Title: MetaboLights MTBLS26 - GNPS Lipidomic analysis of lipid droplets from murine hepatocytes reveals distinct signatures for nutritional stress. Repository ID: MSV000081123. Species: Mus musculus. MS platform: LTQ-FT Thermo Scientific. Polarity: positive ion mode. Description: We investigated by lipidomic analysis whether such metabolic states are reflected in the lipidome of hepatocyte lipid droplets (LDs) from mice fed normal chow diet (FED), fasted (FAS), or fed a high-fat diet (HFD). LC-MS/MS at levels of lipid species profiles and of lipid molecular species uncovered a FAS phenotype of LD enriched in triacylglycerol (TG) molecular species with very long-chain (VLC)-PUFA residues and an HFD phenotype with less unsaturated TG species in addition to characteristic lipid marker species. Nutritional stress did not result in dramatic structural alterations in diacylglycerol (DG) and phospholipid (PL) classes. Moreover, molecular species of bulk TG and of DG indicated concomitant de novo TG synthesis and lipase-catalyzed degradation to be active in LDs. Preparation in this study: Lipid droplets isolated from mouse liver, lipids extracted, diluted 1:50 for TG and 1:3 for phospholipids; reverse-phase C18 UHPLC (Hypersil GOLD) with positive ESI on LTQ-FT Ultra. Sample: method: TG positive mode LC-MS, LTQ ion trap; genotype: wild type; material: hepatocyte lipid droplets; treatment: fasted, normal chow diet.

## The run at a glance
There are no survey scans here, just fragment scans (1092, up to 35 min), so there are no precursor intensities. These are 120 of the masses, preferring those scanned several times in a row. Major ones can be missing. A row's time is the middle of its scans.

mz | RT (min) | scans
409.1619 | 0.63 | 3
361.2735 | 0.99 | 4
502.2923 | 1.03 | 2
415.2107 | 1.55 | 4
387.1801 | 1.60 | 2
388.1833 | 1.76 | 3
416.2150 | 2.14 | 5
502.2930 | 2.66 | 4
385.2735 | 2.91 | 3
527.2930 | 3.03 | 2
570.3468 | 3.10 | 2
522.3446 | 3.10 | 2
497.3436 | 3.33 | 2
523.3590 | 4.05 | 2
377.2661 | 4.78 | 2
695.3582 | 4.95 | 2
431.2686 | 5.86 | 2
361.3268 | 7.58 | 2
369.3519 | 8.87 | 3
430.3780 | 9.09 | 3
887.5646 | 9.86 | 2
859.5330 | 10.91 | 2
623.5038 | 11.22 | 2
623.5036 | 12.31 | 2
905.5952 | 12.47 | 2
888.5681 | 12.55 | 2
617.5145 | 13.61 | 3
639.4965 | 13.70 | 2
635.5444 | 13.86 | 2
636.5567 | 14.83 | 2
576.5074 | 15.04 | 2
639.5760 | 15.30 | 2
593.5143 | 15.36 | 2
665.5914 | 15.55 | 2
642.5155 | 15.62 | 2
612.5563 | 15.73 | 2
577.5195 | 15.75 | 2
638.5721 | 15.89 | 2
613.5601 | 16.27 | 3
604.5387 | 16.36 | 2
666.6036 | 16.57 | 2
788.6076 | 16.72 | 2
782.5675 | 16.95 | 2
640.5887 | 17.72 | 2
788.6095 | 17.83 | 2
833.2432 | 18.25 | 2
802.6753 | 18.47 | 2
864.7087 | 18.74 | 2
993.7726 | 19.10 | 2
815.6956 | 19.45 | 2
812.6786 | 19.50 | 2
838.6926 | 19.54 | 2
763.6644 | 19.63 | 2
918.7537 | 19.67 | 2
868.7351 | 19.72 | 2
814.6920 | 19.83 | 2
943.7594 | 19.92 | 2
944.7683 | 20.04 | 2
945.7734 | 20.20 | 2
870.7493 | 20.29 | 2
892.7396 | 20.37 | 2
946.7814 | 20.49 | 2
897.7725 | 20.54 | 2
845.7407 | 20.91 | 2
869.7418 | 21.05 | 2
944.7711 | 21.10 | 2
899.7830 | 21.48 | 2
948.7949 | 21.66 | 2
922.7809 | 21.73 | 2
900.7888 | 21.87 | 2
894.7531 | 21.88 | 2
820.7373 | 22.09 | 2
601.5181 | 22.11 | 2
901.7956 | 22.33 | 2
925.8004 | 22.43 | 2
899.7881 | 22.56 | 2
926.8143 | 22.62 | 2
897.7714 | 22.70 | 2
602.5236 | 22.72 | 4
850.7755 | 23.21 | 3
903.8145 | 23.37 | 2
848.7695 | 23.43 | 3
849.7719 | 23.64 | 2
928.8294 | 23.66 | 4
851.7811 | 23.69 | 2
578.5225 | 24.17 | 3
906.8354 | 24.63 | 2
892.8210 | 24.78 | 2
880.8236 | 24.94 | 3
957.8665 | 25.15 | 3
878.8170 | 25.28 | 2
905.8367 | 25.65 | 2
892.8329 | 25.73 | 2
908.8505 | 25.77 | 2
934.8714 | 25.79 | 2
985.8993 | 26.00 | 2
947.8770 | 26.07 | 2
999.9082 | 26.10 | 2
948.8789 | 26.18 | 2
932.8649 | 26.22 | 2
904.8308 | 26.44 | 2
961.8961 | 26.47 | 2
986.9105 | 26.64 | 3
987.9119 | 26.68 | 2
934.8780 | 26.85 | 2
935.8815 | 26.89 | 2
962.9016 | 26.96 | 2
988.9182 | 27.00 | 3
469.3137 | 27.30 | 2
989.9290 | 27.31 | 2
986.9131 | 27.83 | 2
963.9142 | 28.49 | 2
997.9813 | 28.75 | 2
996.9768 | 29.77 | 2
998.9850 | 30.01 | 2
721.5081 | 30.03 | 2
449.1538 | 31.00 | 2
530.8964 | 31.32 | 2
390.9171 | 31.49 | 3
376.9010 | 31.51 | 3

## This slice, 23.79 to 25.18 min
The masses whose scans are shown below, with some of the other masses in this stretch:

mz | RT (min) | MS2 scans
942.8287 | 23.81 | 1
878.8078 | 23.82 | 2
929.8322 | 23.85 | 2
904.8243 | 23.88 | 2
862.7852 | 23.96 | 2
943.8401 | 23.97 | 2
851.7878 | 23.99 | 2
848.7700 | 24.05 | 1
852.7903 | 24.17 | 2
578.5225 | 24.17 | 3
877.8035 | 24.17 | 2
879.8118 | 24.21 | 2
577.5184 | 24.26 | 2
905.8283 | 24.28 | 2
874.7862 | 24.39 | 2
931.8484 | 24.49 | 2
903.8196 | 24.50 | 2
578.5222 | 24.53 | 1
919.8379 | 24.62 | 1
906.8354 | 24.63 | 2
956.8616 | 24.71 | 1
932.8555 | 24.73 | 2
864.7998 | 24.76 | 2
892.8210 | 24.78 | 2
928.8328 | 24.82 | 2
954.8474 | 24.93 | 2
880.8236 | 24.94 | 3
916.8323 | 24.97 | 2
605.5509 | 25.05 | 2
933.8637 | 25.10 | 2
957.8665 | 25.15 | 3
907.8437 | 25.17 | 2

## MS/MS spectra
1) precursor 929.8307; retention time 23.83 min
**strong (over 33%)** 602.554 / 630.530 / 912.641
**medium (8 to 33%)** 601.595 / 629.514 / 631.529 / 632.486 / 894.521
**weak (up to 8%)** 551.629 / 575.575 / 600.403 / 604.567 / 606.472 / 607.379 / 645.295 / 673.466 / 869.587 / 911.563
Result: Best ion formula, uncertain: C59H110NO6+. What was isolated is the M+1 isotope of that ion.

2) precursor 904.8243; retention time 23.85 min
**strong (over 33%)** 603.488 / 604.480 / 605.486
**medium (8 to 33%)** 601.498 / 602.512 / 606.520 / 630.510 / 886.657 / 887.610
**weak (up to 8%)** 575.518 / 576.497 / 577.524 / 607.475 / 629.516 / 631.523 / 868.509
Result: The ion is C57H110NO6+. This scan alone may not settle the call. Some main peaks are unassigned, so the spectrum may be mixed.

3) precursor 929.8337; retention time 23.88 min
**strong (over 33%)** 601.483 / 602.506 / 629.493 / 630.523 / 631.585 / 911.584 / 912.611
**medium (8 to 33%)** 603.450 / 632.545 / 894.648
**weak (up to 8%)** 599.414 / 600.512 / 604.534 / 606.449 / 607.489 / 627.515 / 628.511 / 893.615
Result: Best ion formula, uncertain: C59H110NO6+. What was isolated is the M+1 isotope of that ion.

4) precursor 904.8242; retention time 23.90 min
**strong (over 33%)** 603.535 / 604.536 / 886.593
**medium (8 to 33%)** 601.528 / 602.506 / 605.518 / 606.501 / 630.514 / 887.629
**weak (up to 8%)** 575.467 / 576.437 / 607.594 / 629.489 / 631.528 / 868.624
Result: The ion is C57H110NO6+. Some main peaks are unassigned, so the spectrum may be mixed.

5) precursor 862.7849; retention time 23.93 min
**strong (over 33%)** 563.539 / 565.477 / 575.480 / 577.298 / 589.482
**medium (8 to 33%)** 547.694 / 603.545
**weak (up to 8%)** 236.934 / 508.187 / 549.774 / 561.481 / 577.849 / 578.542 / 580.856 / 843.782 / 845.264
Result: Best ion formula, uncertain: C54H104NO6+. Some main peaks are unassigned, so the spectrum may be mixed.

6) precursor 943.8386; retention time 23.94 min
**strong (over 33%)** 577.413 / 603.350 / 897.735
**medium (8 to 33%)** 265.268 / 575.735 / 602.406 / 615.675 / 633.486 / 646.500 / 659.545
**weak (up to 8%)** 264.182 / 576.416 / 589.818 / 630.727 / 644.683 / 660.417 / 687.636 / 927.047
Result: Best ion formula, uncertain: C59H111N2O6+. Another ion of the same compound would help confirm this. Some main peaks are unassigned, so the spectrum may be mixed.

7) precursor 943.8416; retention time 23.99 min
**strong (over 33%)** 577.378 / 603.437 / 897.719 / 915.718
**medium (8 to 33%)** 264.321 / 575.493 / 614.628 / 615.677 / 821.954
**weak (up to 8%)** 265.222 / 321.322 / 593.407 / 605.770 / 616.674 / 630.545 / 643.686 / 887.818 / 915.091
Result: Best ion formula, uncertain: C59H111N2O6+. Another ion of the same compound would help confirm this. Some main peaks are unassigned, so the spectrum may be mixed.

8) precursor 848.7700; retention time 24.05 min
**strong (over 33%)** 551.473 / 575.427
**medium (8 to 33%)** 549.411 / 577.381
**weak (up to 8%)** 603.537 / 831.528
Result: Best ion formula, uncertain: C53H102NO6+. Some main peaks are unassigned, so the spectrum may be mixed.

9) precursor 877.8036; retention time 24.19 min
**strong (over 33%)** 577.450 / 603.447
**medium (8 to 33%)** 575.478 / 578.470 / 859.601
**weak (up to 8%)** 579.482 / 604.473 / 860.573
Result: Best ion formula, uncertain: C54H105N2O6+. Another ion of the same compound would help confirm this. Some main peaks are unassigned, so the spectrum may be mixed.

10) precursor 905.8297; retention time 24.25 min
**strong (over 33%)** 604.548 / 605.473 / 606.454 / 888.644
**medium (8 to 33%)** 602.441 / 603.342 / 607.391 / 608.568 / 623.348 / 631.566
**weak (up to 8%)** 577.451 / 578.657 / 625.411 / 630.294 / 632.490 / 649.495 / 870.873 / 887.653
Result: Best ion formula, uncertain: C56H109N2O6+. Another ion of the same compound would help confirm this. Some main peaks are unassigned, so the spectrum may be mixed.

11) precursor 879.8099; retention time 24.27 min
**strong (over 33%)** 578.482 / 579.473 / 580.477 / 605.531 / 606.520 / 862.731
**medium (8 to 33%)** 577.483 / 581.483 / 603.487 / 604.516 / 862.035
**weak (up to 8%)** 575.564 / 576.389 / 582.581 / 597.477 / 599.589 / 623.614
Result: Best ion formula, uncertain: C54H107N2O6+. Another ion of the same compound would help confirm this. Some main peaks are unassigned, so the spectrum may be mixed.

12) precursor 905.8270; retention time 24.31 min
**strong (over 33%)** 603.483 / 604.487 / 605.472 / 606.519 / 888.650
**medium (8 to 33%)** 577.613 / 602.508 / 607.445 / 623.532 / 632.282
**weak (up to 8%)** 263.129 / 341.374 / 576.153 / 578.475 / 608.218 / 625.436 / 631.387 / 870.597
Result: Best ion formula, uncertain: C56H109N2O6+. Another ion of the same compound would help confirm this. Some main peaks are unassigned, so the spectrum may be mixed.

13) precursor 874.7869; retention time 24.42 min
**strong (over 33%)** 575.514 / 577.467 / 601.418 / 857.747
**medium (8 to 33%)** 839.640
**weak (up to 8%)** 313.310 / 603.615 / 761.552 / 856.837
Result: Best ion formula, uncertain: C55H104NO6+. This scan alone may not settle the call.

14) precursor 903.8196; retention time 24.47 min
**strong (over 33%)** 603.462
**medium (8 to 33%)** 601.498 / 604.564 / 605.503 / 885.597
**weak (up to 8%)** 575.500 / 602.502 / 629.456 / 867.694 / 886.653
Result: Best ion formula, uncertain: C57H108NO6+. What was isolated is the M+1 isotope of that ion.

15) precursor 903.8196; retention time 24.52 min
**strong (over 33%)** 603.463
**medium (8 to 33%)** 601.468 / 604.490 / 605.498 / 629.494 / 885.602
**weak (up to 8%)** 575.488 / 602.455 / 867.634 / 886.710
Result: Best ion formula, uncertain: C57H108NO6+. What was isolated is the M+1 isotope of that ion.

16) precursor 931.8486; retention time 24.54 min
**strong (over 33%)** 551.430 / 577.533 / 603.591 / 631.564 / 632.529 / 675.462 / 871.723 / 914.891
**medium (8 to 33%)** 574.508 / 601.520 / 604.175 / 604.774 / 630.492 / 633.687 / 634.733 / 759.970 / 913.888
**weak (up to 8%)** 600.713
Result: Best ion formula, uncertain: C59H112NO6+. What was isolated is the M+1 isotope of that ion.

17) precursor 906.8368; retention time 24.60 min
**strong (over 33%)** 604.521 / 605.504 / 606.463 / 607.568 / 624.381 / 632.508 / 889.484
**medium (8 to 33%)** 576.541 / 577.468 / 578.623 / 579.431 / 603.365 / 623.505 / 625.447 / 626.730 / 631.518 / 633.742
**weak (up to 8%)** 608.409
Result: Best ion formula, uncertain: C57H110NO6+. What was isolated is the M+2 isotope of that ion.

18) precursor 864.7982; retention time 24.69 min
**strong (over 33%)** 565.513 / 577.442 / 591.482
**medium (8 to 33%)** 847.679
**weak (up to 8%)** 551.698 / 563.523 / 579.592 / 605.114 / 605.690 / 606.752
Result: Best ion formula, uncertain: C54H106NO6+. Some main peaks are unassigned, so the spectrum may be mixed.

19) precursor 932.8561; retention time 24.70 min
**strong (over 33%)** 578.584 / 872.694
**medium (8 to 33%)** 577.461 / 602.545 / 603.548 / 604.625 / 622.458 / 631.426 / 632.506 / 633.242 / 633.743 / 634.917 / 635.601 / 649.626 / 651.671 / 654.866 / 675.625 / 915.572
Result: Best ion formula, uncertain: C59H114NO6+. This scan alone may not settle the call. Some main peaks are unassigned, so the spectrum may be mixed.

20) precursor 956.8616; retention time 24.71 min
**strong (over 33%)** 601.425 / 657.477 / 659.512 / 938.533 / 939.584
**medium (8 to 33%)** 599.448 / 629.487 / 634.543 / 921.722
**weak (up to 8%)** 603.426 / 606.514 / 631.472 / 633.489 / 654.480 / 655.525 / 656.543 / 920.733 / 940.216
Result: Best ion formula, uncertain: C61H114NO6+. Some main peaks are unassigned, so the spectrum may be mixed.

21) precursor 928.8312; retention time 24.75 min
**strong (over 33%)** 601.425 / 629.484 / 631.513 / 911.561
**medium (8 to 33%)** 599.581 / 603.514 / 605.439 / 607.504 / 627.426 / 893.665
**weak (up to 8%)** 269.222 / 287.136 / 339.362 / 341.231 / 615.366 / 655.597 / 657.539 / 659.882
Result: Best ion formula, uncertain: C59H110NO6+. Some main peaks are unassigned, so the spectrum may be mixed.

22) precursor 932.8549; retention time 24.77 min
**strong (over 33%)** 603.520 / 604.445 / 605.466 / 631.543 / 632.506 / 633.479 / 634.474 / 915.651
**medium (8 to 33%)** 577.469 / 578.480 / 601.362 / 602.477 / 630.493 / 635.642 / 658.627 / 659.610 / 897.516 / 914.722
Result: Best ion formula, uncertain: C59H114NO6+. This scan alone may not settle the call. Some main peaks are unassigned, so the spectrum may be mixed.

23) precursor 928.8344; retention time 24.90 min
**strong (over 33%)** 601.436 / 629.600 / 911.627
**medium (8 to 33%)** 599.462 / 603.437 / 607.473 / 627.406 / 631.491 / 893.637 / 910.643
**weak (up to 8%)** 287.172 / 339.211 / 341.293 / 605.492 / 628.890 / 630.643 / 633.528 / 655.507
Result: Best ion formula, uncertain: C59H110NO6+. Some main peaks are unassigned, so the spectrum may be mixed.

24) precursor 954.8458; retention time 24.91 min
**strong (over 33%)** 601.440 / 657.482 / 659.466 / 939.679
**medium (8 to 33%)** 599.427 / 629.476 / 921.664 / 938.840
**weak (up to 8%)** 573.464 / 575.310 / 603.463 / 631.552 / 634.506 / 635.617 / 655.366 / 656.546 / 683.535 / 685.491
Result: Best ion formula, uncertain: C61H112NO6+. This scan alone may not settle the call. Some main peaks are unassigned, so the spectrum may be mixed.

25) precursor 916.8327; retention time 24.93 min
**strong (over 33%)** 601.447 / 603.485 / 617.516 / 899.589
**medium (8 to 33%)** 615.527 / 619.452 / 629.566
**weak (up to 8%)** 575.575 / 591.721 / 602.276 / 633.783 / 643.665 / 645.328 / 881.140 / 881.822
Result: Best ion formula, uncertain: C58H110NO6+. Some main peaks are unassigned, so the spectrum may be mixed.

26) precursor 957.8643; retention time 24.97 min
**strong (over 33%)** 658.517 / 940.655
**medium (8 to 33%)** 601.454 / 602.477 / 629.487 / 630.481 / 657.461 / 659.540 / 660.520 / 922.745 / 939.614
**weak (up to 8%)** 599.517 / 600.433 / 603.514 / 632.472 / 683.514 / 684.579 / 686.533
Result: Best ion formula, uncertain: C61H114NO6+. What was isolated is the M+1 isotope of that ion.

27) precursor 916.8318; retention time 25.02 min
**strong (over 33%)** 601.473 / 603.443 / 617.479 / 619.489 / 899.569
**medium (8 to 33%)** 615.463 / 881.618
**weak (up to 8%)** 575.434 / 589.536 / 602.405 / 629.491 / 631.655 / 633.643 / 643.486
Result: Best ion formula, uncertain: C58H110NO6+. This scan alone may not settle the call. Some main peaks are unassigned, so the spectrum may be mixed.

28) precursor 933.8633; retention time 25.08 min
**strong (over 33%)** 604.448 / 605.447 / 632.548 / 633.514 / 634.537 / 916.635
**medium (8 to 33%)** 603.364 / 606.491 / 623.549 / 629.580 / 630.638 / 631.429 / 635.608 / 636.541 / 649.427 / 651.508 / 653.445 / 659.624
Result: Best ion formula, uncertain: C59H114NO6+. What was isolated is the M+1 isotope of that ion.

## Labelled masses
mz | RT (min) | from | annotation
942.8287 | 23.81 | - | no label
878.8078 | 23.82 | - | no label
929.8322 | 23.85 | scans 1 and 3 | perhaps an isotope peak of C59H110NO6+
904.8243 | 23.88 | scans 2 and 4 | probably C57H110NO6+ (the spectrum may be mixed)
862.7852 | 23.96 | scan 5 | tentatively C54H104NO6+ (the spectrum may be mixed)
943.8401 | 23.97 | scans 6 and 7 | tentatively C59H111N2O6+ (the spectrum may be mixed)
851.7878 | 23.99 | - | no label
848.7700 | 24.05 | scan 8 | tentatively C53H102NO6+ (the spectrum may be mixed)
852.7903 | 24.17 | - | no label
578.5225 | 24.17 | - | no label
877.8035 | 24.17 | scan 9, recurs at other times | tentatively C54H105N2O6+ (the spectrum may be mixed) (perhaps background, or a peak's tail)
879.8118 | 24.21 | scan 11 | tentatively C54H107N2O6+ (the spectrum may be mixed)
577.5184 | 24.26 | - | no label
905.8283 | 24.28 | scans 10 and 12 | tentatively C56H109N2O6+ (the spectrum may be mixed)
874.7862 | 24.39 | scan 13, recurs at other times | tentatively C55H104NO6+ (perhaps background, or a peak's tail)
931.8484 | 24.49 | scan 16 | perhaps an isotope peak of C59H112NO6+
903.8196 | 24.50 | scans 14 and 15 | perhaps an isotope peak of C57H108NO6+
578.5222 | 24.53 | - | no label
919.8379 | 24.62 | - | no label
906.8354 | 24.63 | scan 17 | perhaps an isotope peak of C57H110NO6+
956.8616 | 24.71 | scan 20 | tentatively C61H114NO6+ (the spectrum may be mixed)
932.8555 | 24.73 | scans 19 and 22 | tentatively C59H114NO6+ (the spectrum may be mixed)
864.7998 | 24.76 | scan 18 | tentatively C54H106NO6+ (the spectrum may be mixed)
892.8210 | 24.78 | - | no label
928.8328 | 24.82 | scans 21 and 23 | tentatively C59H110NO6+ (the spectrum may be mixed)
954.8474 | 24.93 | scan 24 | tentatively C61H112NO6+ (the spectrum may be mixed)
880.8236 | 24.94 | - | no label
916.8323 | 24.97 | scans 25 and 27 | tentatively C58H110NO6+ (the spectrum may be mixed)
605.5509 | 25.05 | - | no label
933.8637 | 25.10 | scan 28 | perhaps an isotope peak of C59H114NO6+
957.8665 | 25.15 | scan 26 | perhaps an isotope peak of C61H114NO6+
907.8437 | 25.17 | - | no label